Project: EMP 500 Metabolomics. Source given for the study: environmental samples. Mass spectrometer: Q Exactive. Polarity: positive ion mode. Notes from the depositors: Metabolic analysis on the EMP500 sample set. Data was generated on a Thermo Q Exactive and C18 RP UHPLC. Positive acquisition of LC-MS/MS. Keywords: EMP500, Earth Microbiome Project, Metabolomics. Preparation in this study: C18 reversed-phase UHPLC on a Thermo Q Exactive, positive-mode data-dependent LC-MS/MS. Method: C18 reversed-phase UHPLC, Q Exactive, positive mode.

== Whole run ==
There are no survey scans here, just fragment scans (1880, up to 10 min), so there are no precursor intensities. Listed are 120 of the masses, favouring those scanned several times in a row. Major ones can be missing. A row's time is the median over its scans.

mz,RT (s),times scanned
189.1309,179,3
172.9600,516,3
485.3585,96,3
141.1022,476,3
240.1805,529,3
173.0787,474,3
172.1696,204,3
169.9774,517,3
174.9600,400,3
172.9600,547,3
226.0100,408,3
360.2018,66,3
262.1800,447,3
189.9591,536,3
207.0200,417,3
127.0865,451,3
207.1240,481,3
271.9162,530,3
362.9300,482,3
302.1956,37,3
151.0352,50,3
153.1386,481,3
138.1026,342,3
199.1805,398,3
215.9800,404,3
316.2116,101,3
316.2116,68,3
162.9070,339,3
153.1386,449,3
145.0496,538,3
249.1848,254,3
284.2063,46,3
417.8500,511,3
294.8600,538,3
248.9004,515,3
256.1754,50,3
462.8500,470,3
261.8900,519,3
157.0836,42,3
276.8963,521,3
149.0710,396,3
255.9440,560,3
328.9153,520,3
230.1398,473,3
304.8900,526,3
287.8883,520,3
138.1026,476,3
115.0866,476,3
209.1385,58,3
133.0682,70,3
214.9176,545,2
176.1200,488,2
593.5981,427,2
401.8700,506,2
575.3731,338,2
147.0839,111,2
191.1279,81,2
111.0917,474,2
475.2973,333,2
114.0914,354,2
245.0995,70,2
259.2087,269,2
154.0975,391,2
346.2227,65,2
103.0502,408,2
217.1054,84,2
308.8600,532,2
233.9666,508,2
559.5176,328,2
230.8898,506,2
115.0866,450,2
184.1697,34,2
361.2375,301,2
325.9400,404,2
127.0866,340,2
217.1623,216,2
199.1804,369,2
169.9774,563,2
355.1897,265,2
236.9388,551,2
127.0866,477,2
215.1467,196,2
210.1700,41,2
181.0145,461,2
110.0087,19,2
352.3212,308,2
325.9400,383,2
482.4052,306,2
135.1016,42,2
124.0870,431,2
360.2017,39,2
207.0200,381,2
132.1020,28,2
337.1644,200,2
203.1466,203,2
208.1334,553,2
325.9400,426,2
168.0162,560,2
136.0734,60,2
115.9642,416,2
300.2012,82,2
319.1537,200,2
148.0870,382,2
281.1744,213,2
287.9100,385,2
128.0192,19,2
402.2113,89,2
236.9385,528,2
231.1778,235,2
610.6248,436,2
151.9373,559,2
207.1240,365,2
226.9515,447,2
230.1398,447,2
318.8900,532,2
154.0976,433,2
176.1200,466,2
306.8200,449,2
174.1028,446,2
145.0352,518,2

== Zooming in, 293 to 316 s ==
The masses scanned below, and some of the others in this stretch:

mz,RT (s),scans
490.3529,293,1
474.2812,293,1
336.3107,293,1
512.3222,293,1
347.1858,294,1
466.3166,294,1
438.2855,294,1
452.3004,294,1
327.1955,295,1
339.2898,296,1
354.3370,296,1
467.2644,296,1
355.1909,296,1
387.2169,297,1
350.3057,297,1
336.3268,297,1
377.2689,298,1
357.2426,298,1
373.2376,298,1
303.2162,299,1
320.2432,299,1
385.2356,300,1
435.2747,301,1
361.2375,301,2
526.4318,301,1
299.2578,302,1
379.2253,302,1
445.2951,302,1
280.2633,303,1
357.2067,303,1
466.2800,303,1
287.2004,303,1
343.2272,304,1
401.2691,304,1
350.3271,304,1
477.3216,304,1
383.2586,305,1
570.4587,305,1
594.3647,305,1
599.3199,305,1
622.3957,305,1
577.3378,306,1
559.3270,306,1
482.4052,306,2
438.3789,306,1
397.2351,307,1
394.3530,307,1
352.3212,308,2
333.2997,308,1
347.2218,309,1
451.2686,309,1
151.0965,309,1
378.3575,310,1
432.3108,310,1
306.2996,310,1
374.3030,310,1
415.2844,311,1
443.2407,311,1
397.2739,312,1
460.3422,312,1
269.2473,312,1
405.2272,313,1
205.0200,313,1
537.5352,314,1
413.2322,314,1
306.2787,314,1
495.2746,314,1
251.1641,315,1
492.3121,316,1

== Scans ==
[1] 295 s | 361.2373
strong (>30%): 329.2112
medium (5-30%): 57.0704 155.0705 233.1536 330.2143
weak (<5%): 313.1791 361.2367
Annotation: C22H33O4+; most likely C22H32O4 as [M+H]+. No structure assigned. Estimated probability 0.98.
Assigned peaks: m/z 361.2367 C22H33O4+ (precursor); m/z 329.2112 C21H29O3+; m/z 233.1536 C15H21O2+; m/z 155.0705 C8H11O3+; m/z 57.0704 C4H9+

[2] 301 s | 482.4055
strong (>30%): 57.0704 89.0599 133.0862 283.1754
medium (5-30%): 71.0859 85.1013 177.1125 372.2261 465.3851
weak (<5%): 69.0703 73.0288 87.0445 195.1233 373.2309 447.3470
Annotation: C25H56NO7+; most likely C25H52O7 as [M+NH4]+. No structure assigned. Estimated probability 0.99.
Assigned peaks: m/z 283.1754 C12H27O7+; m/z 85.1013 C6H13+; m/z 71.0859 C5H11+; m/z 57.0704 C4H9+

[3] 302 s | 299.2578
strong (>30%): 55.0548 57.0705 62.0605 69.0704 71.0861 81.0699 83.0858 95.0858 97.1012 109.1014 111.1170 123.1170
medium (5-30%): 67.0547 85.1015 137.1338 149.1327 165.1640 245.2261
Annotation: The ion is C18H35O3+. Estimated probability 1.00.
Assigned peaks: m/z 245.2261 C18H29+; m/z 165.1640 C12H21+; m/z 149.1327 C11H17+; m/z 123.1170 C9H15+; m/z 111.1170 C8H15+; m/z 109.1014 C8H13+; m/z 97.1012 C7H13+; m/z 95.0858 C7H11+; m/z 85.1015 C6H13+; m/z 83.0858 C6H11+; m/z 81.0699 C6H9+; m/z 71.0861 C5H11+; m/z 69.0704 C5H9+; m/z 67.0547 C5H7+; m/z 57.0705 C4H9+; m/z 55.0548 C4H7+

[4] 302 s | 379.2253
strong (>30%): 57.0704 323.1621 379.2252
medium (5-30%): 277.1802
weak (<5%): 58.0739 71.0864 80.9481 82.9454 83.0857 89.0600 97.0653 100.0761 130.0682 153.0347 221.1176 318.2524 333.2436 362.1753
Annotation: Tentative composition C23H32NaO3+. This ion alone may not settle the call. Estimated probability 0.73.
Assigned peaks: m/z 379.2252 C23H32NaO3+ (precursor); m/z 323.1621 C19H24NaO3+; m/z 277.1802 C17H25O3+; m/z 221.1176 C13H17O3+; m/z 97.0653 C6H9O+; m/z 83.0857 C6H11+; m/z 71.0864 C5H11+; m/z 57.0704 C4H9+

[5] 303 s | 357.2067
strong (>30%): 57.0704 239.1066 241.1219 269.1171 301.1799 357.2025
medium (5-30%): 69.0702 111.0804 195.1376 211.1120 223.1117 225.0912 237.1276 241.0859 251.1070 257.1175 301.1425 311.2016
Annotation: The ion is C22H29O4+. Estimated probability 1.00.
Assigned peaks: m/z 357.2025 C22H29O4+ (precursor); m/z 311.2016 C21H27O2+; m/z 301.1799 C19H25O3+; m/z 301.1425 C18H21O4+; m/z 269.1171 C17H17O3+; m/z 257.1175 C16H17O3+; m/z 241.1219 C16H17O2+; m/z 241.0859 C15H13O3+; m/z 239.1066 C16H15O2+; m/z 237.1276 C17H17O+; m/z 225.0912 C15H13O2+; m/z 223.1117 C16H15O+; m/z 211.1120 C15H15O+; m/z 195.1376 C12H19O2+; m/z 111.0804 C7H11O+; m/z 69.0702 C5H9+; m/z 57.0704 C4H9+

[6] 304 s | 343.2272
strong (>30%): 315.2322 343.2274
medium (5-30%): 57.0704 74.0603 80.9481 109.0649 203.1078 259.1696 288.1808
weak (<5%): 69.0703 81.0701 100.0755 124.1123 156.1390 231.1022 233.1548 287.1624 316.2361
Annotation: The ion is C22H31O3+. Estimated probability 0.99.
Assigned peaks: m/z 343.2274 C22H31O3+ (precursor); m/z 315.2322 C21H31O2+; m/z 259.1696 C17H23O2+; m/z 231.1022 C14H15O3+; m/z 203.1078 C13H15O2+; m/z 109.0649 C7H9O+; m/z 81.0701 C6H9+; m/z 57.0704 C4H9+

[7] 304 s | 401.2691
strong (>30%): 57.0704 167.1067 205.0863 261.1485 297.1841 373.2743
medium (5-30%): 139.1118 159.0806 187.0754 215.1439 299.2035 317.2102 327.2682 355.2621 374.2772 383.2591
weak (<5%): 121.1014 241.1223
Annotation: The ion is C25H37O4+. Estimated probability 0.99.
Assigned peaks: m/z 383.2591 C25H35O3+; m/z 373.2743 C24H37O3+; m/z 355.2621 C24H35O2+; m/z 327.2682 C23H35O+; m/z 317.2102 C20H29O3+; m/z 297.1841 C20H25O2+; m/z 261.1485 C16H21O3+; m/z 241.1223 C16H17O2+; m/z 215.1439 C15H19O+; m/z 205.0863 C12H13O3+; m/z 187.0754 C12H11O2+; m/z 167.1067 C10H15O2+; m/z 159.0806 C11H11O+; m/z 139.1118 C9H15O+; m/z 121.1014 C9H13+; m/z 57.0704 C4H9+

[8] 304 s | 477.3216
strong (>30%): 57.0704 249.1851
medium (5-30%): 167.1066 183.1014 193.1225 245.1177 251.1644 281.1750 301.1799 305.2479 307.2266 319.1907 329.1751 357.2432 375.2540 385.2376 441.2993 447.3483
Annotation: The ion is C28H45O6+. Estimated probability 0.90.
Assigned peaks: m/z 441.2993 C28H41O4+; m/z 375.2540 C23H35O4+; m/z 357.2432 C23H33O3+; m/z 319.1907 C19H27O4+; m/z 307.2266 C19H31O3+; m/z 305.2479 C20H33O2+; m/z 301.1799 C19H25O3+; m/z 281.1750 C16H25O4+; m/z 251.1644 C15H23O3+; m/z 249.1851 C16H25O2+; m/z 245.1177 C15H17O3+; m/z 193.1225 C12H17O2+; m/z 183.1014 C10H15O3+; m/z 167.1066 C10H15O2+; m/z 57.0704 C4H9+

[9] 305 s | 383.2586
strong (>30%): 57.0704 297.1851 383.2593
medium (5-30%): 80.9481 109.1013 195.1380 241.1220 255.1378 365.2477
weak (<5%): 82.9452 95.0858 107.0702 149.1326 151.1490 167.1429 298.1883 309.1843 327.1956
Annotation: The ion is C25H35O3+. Estimated probability 0.98.
Assigned peaks: m/z 383.2593 C25H35O3+ (precursor); m/z 365.2477 C25H33O2+; m/z 297.1851 C20H25O2+; m/z 255.1378 C17H19O2+; m/z 241.1220 C16H17O2+; m/z 195.1380 C12H19O2+; m/z 109.1013 C8H13+; m/z 95.0858 C7H11+; m/z 57.0704 C4H9+

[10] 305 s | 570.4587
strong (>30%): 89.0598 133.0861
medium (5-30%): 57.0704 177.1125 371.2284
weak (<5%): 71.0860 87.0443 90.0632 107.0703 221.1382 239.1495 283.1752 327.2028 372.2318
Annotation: C29H64NO9+; most likely C29H60O9 as [M+NH4]+. No structure assigned. Estimated probability 0.96.
Ranked candidates for C29H60O9 [M+NH4]+: 26% CCCCCCCCCCCC(C)OCCOCCOCCOCCOCCOCCOCCOCCO; 14% CCCCCCCCCCCCCOCCOCCOCCOCCOCCOCCOCCOCCO; 4% CCCCCCCCCCC(CC)OCCOCCOCCOCCOCCOCCOCCOCCO (in silico); 3% CCCCCCC(CCCCCC)OCCOCCOCCOCCOCCOCCOCCOCCO (in silico); 53% other
Assigned peaks: m/z 371.2284 C16H35O9+; m/z 177.1125 C8H17O4+; m/z 133.0861 C6H13O3+; m/z 89.0598 C4H9O2+; m/z 57.0704 C4H9+

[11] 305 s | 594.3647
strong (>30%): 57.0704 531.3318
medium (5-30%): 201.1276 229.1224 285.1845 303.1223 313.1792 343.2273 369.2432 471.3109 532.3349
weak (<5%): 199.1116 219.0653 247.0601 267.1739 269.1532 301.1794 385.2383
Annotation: C32H52NO9+; most likely C32H48O9 as [M+NH4]+. No structure assigned. Estimated probability 0.97.
Assigned peaks: m/z 531.3318 C31H47O7+; m/z 471.3109 C29H43O5+; m/z 385.2383 C24H33O4+; m/z 369.2432 C24H33O3+; m/z 343.2273 C22H31O3+; m/z 313.1792 C20H25O3+; m/z 303.1223 C17H19O5+; m/z 301.1794 C19H25O3+; m/z 285.1845 C19H25O2+; m/z 229.1224 C15H17O2+; m/z 201.1276 C14H17O+; m/z 199.1116 C14H15O+; m/z 57.0704 C4H9+

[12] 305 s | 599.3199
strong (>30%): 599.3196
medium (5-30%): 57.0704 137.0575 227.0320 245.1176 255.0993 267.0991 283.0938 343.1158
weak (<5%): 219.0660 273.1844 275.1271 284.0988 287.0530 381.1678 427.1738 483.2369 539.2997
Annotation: Elutes with scan 11, and the two masses fit one molecule, C32H48O9, as [M+NH4]+ there and [M+Na]+ here. So this ion is probably C32H48NaO9+.
Assigned peaks: m/z 599.3196 C32H48NaO9+ (precursor); m/z 539.2997 C30H44NaO7+; m/z 483.2369 C26H36NaO7+; m/z 427.1738 C22H28NaO7+; m/z 381.1678 C21H26NaO5+; m/z 343.1158 C17H20NaO6+; m/z 287.0530 C13H12NaO6+; m/z 283.0938 C15H16NaO4+; m/z 273.1844 C18H25O2+; m/z 267.0991 C15H16NaO3+; m/z 255.0993 C14H16NaO3+; m/z 245.1176 C15H17O3+; m/z 227.0320 C11H8NaO4+; m/z 219.0660 C12H11O4+; m/z 137.0575 C6H10NaO2+; m/z 57.0704 C4H9+

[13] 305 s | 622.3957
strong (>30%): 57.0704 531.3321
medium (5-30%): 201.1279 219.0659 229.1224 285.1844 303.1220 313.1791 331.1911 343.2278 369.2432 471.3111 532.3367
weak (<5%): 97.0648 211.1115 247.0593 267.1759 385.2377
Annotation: C34H56NO9+; most likely C34H52O9 as [M+NH4]+. No structure assigned. Estimated probability 0.98.
Assigned peaks: m/z 531.3321 C31H47O7+; m/z 471.3111 C29H43O5+; m/z 385.2377 C24H33O4+; m/z 369.2432 C24H33O3+; m/z 343.2278 C22H31O3+; m/z 331.1911 C20H27O4+; m/z 313.1791 C20H25O3+; m/z 303.1220 C17H19O5+; m/z 285.1844 C19H25O2+; m/z 267.1759 C19H23O+; m/z 247.0593 C13H11O5+; m/z 229.1224 C15H17O2+; m/z 219.0659 C12H11O4+; m/z 211.1115 C15H15O+; m/z 201.1279 C14H17O+; m/z 97.0648 C6H9O+; m/z 57.0704 C4H9+

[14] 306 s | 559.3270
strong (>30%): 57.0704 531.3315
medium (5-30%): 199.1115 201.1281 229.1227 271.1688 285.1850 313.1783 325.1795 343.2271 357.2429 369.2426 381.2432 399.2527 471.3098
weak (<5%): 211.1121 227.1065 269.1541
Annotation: The ion is C32H47O8+. Estimated probability 0.97.
Assigned peaks: m/z 531.3315 C31H47O7+; m/z 471.3098 C29H43O5+; m/z 399.2527 C25H35O4+; m/z 381.2432 C25H33O3+; m/z 369.2426 C24H33O3+; m/z 357.2429 C23H33O3+; m/z 343.2271 C22H31O3+; m/z 325.1795 C21H25O3+; m/z 285.1850 C19H25O2+; m/z 271.1688 C18H23O2+; m/z 269.1541 C18H21O2+; m/z 229.1227 C15H17O2+; m/z 227.1065 C15H15O2+; m/z 211.1121 C15H15O+; m/z 201.1281 C14H17O+; m/z 199.1115 C14H15O+; m/z 57.0704 C4H9+

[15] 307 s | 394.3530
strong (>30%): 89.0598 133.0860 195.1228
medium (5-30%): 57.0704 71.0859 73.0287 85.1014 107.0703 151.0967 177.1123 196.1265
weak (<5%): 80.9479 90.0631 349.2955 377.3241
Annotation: C21H48NO5+; most likely C21H44O5 as [M+NH4]+. No structure assigned. Estimated probability 0.97. Likely class: Organooxygen compounds.
Assigned peaks: m/z 195.1228 C8H19O5+; m/z 151.0967 C6H15O4+; m/z 107.0703 C4H11O3+; m/z 85.1014 C6H13+; m/z 73.0287 C3H5O2+; m/z 71.0859 C5H11+; m/z 57.0704 C4H9+

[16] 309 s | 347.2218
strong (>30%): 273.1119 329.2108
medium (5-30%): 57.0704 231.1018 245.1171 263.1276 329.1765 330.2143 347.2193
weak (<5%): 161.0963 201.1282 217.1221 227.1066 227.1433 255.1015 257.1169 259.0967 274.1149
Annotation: The ion is C21H31O4+. Estimated probability 0.98.
Assigned peaks: m/z 347.2193 C21H31O4+ (precursor); m/z 329.2108 C21H29O3+; m/z 263.1276 C15H19O4+; m/z 245.1171 C15H17O3+; m/z 231.1018 C14H15O3+; m/z 57.0704 C4H9+

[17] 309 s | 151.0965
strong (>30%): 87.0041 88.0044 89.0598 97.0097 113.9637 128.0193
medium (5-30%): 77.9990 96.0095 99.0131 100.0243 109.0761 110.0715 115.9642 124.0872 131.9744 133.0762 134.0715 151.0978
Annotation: Tentative composition C6H15O4+. Much of the strong signal is not assigned to this ion.

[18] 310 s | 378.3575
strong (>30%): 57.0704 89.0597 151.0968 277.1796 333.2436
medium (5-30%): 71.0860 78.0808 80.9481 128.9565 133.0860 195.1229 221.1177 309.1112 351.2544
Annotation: C21H48NO4+; most likely C21H44O4 as [M+NH4]+. No structure assigned. Estimated probability 0.88.
Ranked candidates for C21H44O4 [M+NH4]+: 48% 2-[2-(2-pentadecoxyethoxy)ethoxy]ethanol, CCCCCCCCCCCCCCCOCCOCCOCCO; 52% other
Assigned peaks: m/z 151.0968 C6H15O4+; m/z 71.0860 C5H11+; m/z 57.0704 C4H9+

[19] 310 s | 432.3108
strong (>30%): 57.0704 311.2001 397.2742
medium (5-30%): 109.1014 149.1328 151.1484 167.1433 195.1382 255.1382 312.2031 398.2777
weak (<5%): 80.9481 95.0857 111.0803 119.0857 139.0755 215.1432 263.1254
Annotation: C26H42NO4+; most likely C26H38O4 as [M+NH4]+. No structure assigned. Estimated probability 0.99.
Assigned peaks: m/z 397.2742 C26H37O3+; m/z 195.1382 C12H19O2+; m/z 167.1433 C11H19O+; m/z 151.1484 C11H19+; m/z 149.1328 C11H17+; m/z 139.0755 C8H11O2+; m/z 109.1014 C8H13+; m/z 95.0857 C7H11+; m/z 57.0704 C4H9+

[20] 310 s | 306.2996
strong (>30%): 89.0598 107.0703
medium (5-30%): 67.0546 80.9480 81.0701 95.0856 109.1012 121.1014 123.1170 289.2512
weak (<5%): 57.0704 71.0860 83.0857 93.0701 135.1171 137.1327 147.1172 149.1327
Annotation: Tentative composition C17H40NO3+. Estimated probability 0.64.
Assigned peaks: m/z 135.1171 C10H15+; m/z 123.1170 C9H15+; m/z 121.1014 C9H13+; m/z 109.1012 C8H13+; m/z 107.0703 C4H11O3+; m/z 95.0856 C7H11+; m/z 93.0701 C7H9+; m/z 81.0701 C6H9+; m/z 67.0546 C5H7+; m/z 57.0704 C4H9+

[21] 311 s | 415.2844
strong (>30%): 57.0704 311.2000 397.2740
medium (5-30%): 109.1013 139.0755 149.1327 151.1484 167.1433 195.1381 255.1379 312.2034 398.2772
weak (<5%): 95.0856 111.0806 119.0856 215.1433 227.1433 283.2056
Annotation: Appears at about the same time as scan 19, and the two masses fit one molecule, C26H38O4, as [M+NH4]+ there and [M+H]+ here. So this ion is probably C26H39O4+.
Assigned peaks: m/z 397.2740 C26H37O3+; m/z 311.2000 C21H27O2+; m/z 255.1379 C17H19O2+; m/z 195.1381 C12H19O2+; m/z 167.1433 C11H19O+; m/z 151.1484 C11H19+; m/z 149.1327 C11H17+; m/z 139.0755 C8H11O2+; m/z 109.1013 C8H13+; m/z 95.0856 C7H11+; m/z 57.0704 C4H9+

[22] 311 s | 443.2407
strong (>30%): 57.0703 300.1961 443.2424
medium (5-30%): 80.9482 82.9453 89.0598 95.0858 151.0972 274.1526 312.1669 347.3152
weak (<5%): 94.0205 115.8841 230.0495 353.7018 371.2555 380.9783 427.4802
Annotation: By mass alone: 95.0858 C7H11+, 89.0598 C4H9O2+, 57.0703 C4H9+. Formula: undetermined. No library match.

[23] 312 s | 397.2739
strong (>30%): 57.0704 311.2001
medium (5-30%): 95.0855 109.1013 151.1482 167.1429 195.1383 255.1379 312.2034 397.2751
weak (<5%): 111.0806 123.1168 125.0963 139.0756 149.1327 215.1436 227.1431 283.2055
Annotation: Comes out with scan 19, and together they fit one molecule, C26H38O4, as [M+NH4]+ there and [M+H-H2O]+ here. So this ion is probably C26H37O3+.
Assigned peaks: m/z 397.2751 C26H37O3+ (precursor); m/z 311.2001 C21H27O2+; m/z 255.1379 C17H19O2+; m/z 227.1431 C16H19O+; m/z 215.1436 C15H19O+; m/z 195.1383 C12H19O2+; m/z 167.1429 C11H19O+; m/z 151.1482 C11H19+; m/z 149.1327 C11H17+; m/z 109.1013 C8H13+; m/z 95.0855 C7H11+; m/z 57.0704 C4H9+

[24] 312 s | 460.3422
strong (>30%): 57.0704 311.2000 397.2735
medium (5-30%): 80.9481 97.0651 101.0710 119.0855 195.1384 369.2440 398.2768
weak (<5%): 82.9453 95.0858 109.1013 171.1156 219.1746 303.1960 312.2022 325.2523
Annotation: C28H46NO4+; most likely C28H42O4 as [M+NH4]+. No structure assigned. Estimated probability 0.84.
Assigned peaks: m/z 397.2735 C26H37O3+; m/z 325.2523 C23H33O+; m/z 195.1384 C12H19O2+; m/z 119.0855 C9H11+; m/z 97.0651 C6H9O+; m/z 57.0704 C4H9+

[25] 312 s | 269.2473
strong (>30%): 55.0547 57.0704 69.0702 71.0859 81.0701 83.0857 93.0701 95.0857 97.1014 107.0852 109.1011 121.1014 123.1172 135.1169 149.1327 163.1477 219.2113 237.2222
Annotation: The ion is C17H33O2+. Estimated probability 1.00. Likely class: Fatty Acyls.
Ranked candidates for C17H34O3 [M+H-H2O]+: 7% methyl 7-hydroxyhexadecanoate, CCCCCCCCCC(O)CCCCCC(=O)OC; 7% methyl 10-hydroxyhexadecanoate, CCCCCCC(O)CCCCCCCCC(=O)OC; 6% methyl 8-hydroxyhexadecanoate, CCCCCCCCC(O)CCCCCCC(=O)OC; 5% methyl 6-hydroxyhexadecanoate, CCCCCCCCCCC(O)CCCCC(=O)OC; 3% methyl 9-hydroxyhexadecanoate, CCCCCCCC(O)CCCCCCCC(=O)OC; 72% other
Assigned peaks: m/z 237.2222 C16H29O+; m/z 219.2113 C16H27+; m/z 135.1169 C10H15+; m/z 123.1172 C9H15+; m/z 121.1014 C9H13+; m/z 109.1011 C8H13+; m/z 107.0852 C8H11+; m/z 97.1014 C7H13+; m/z 95.0857 C7H11+; m/z 93.0701 C7H9+; m/z 83.0857 C6H11+; m/z 81.0701 C6H9+; m/z 71.0859 C5H11+; m/z 69.0702 C5H9+; m/z 57.0704 C4H9+; m/z 55.0547 C4H7+

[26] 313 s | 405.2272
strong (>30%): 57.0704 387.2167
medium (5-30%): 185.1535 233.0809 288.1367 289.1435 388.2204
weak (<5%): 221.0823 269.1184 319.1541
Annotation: The ion is C23H33O6+. Estimated probability 0.97.
Assigned peaks: m/z 387.2167 C23H31O5+; m/z 319.1541 C18H23O5+; m/z 289.1435 C17H21O4+; m/z 233.0809 C13H13O4+; m/z 185.1535 C11H21O2+; m/z 57.0704 C4H9+

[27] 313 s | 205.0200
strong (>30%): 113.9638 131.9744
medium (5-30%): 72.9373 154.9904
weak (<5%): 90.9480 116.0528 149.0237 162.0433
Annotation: Reads as inorganic or metal-containing ion. Estimated probability 0.80.

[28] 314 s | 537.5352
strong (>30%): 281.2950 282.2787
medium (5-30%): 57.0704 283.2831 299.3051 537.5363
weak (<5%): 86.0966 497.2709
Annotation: Tentatively N-[2-(hexadecanoylamino)ethyl]hexadecanamide, CCCCCCCCCCCCCCCC(=O)NCCNC(=O)CCCCCCCCCCCCCCC or a related isomer (C34H68N2O2, [M+H]+). Estimated probability 0.68.
Assigned peaks: m/z 537.5363 C34H69N2O2+ (precursor); m/z 299.3051 C18H39N2O+; m/z 282.2787 C18H36NO+; m/z 281.2950 C18H37N2+; m/z 57.0704 C4H9+

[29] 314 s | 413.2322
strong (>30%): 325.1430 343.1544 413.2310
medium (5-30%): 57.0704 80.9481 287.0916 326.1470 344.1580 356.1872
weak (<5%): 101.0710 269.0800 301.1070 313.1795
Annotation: C25H33O5+; most likely C25H32O5 as [M+H]+. No structure assigned. Estimated probability 0.76.
Assigned peaks: m/z 413.2310 C25H33O5+ (precursor); m/z 343.1544 C20H23O5+; m/z 325.1430 C20H21O4+; m/z 287.0916 C16H15O5+; m/z 57.0704 C4H9+

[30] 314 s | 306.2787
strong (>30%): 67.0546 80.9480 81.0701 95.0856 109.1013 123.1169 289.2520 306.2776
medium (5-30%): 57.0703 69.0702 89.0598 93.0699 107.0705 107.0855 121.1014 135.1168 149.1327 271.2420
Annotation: The ion is C20H36NO+. Estimated probability 0.99.
Assigned peaks: m/z 306.2776 C20H36NO+ (precursor); m/z 289.2520 C20H33O+; m/z 271.2420 C20H31+; m/z 149.1327 C11H17+; m/z 135.1168 C10H15+; m/z 123.1169 C9H15+; m/z 121.1014 C9H13+; m/z 109.1013 C8H13+; m/z 107.0855 C8H11+; m/z 95.0856 C7H11+; m/z 93.0699 C7H9+; m/z 81.0701 C6H9+; m/z 69.0702 C5H9+; m/z 67.0546 C5H7+; m/z 57.0703 C4H9+

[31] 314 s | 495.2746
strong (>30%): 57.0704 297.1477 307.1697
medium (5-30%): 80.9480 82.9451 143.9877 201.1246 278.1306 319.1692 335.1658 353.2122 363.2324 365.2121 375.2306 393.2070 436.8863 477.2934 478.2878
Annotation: Tentative composition C30H39O6+. Estimated probability 0.54.
Assigned peaks: m/z 393.2070 C25H29O4+; m/z 375.2306 C26H31O2+; m/z 365.2121 C24H29O3+; m/z 363.2324 C25H31O2+; m/z 353.2122 C23H29O3+; m/z 335.1658 C22H23O3+; m/z 319.1692 C22H23O2+; m/z 307.1697 C21H23O2+; m/z 297.1477 C19H21O3+; m/z 57.0704 C4H9+

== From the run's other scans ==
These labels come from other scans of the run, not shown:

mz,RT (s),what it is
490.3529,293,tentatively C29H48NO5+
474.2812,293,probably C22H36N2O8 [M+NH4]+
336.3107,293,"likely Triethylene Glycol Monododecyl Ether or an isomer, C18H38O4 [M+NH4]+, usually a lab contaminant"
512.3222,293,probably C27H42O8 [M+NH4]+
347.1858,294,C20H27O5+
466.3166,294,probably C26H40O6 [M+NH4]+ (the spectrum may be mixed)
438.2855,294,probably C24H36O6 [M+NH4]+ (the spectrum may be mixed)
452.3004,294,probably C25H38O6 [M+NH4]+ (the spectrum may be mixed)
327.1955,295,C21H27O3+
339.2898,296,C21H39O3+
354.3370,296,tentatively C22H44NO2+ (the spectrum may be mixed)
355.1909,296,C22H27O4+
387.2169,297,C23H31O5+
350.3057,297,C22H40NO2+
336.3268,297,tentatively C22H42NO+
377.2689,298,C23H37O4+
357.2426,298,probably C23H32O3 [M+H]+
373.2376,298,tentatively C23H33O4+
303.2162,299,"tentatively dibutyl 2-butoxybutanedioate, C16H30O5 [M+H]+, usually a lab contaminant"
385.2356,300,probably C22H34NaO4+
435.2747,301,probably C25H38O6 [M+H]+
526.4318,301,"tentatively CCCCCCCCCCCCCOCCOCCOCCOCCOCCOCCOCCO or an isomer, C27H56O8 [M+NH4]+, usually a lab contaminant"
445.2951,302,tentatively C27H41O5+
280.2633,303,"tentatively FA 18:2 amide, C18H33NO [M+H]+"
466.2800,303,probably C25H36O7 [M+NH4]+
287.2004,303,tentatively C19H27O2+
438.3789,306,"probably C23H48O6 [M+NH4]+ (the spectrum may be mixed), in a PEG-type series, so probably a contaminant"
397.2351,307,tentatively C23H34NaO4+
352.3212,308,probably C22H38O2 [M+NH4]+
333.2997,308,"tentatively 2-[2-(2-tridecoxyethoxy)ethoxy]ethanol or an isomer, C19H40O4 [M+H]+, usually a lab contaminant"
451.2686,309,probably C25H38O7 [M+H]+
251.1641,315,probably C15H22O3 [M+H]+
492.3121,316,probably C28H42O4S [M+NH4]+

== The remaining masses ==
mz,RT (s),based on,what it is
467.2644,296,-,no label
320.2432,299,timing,"probably [M+NH4]+ of the molecule that gives 303.2162 (tentatively dibutyl 2-butoxybutanedioate), usually a lab contaminant"
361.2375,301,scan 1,probably C22H32O4 [M+H]+
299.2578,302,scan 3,C18H35O3+
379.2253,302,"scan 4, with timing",probably [M+Na]+ of the molecule that gives 357.2426 (C23H32O3)
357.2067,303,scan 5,C22H29O4+
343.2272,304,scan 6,C22H31O3+
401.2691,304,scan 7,C25H37O4+
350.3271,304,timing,"probably [M+NH4]+ of the molecule that gives 333.2997 (tentatively 2-[2-(2-tridecoxyethoxy)ethoxy]ethanol or an isomer), usually a lab contaminant"
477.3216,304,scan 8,C28H45O6+
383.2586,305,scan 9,C25H35O3+
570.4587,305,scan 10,"probably C29H60O9 [M+NH4]+, in a PEG-type series, so probably a contaminant"
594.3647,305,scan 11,probably C32H48O9 [M+NH4]+
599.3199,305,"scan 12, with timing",probably [M+Na]+ of the molecule that gives 594.3647 (C32H48O9)
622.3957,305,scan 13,probably C34H52O9 [M+NH4]+
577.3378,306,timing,probably [M+H]+ of the molecule that gives 594.3647 (C32H48O9)
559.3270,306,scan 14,C32H47O8+
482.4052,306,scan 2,"probably C25H52O7 [M+NH4]+, in a PEG-type series, so probably a contaminant"
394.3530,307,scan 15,"probably C21H44O5 [M+NH4]+, in a PEG-type series, so probably a contaminant"
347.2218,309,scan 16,C21H31O4+
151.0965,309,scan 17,tentatively C6H15O4+ (the spectrum may be mixed)
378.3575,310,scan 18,probably C21H44O4 [M+NH4]+
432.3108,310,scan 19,probably C26H38O4 [M+NH4]+
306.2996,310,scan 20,"tentatively C17H40NO3+, in a PEG-type series, so probably a contaminant"
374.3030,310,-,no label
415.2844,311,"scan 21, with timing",probably [M+H]+ of the molecule that gives 432.3108 (C26H38O4)
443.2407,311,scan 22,no label
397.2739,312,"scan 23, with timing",probably [M+H-H2O]+ of the molecule that gives 432.3108 (C26H38O4)
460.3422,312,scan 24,probably C28H42O4 [M+NH4]+
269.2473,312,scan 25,C17H33O2+
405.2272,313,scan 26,C23H33O6+
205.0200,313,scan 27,probably an inorganic or metal-containing ion
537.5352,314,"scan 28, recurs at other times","tentatively N-[2-(hexadecanoylamino)ethyl]hexadecanamide or an isomer, C34H68N2O2 [M+H]+, usually a lab contaminant (perhaps background, or a peak's tail)"
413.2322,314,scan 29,probably C25H32O5 [M+H]+
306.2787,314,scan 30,C20H36NO+
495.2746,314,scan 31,tentatively C30H39O6+

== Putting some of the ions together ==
- At 298 s, 2 masses probably come from one molecule, C23H32O3: 357.2426 [M+H]+ and 379.2253 [M+Na]+.
- At 299 s, 2 masses probably come from one molecule, tentatively dibutyl 2-butoxybutanedioate (C16H30O5), usually a lab contaminant: 303.2162 [M+H]+ and 320.2432 [M+NH4]+.
- At 305 s, 3 masses probably come from one molecule, C32H48O9: 594.3647 [M+NH4]+, 577.3378 [M+H]+ and 599.3199 [M+Na]+.
- At 308 s, 2 masses probably come from one molecule, tentatively 2-[2-(2-tridecoxyethoxy)ethoxy]ethanol or an isomer (C19H40O4), usually a lab contaminant: 333.2997 [M+H]+ and 350.3271 [M+NH4]+.
- At 310 s, 3 masses probably come from one molecule, C26H38O4: 432.3108 [M+NH4]+, 415.2844 [M+H]+ and 397.2739 [M+H-H2O]+.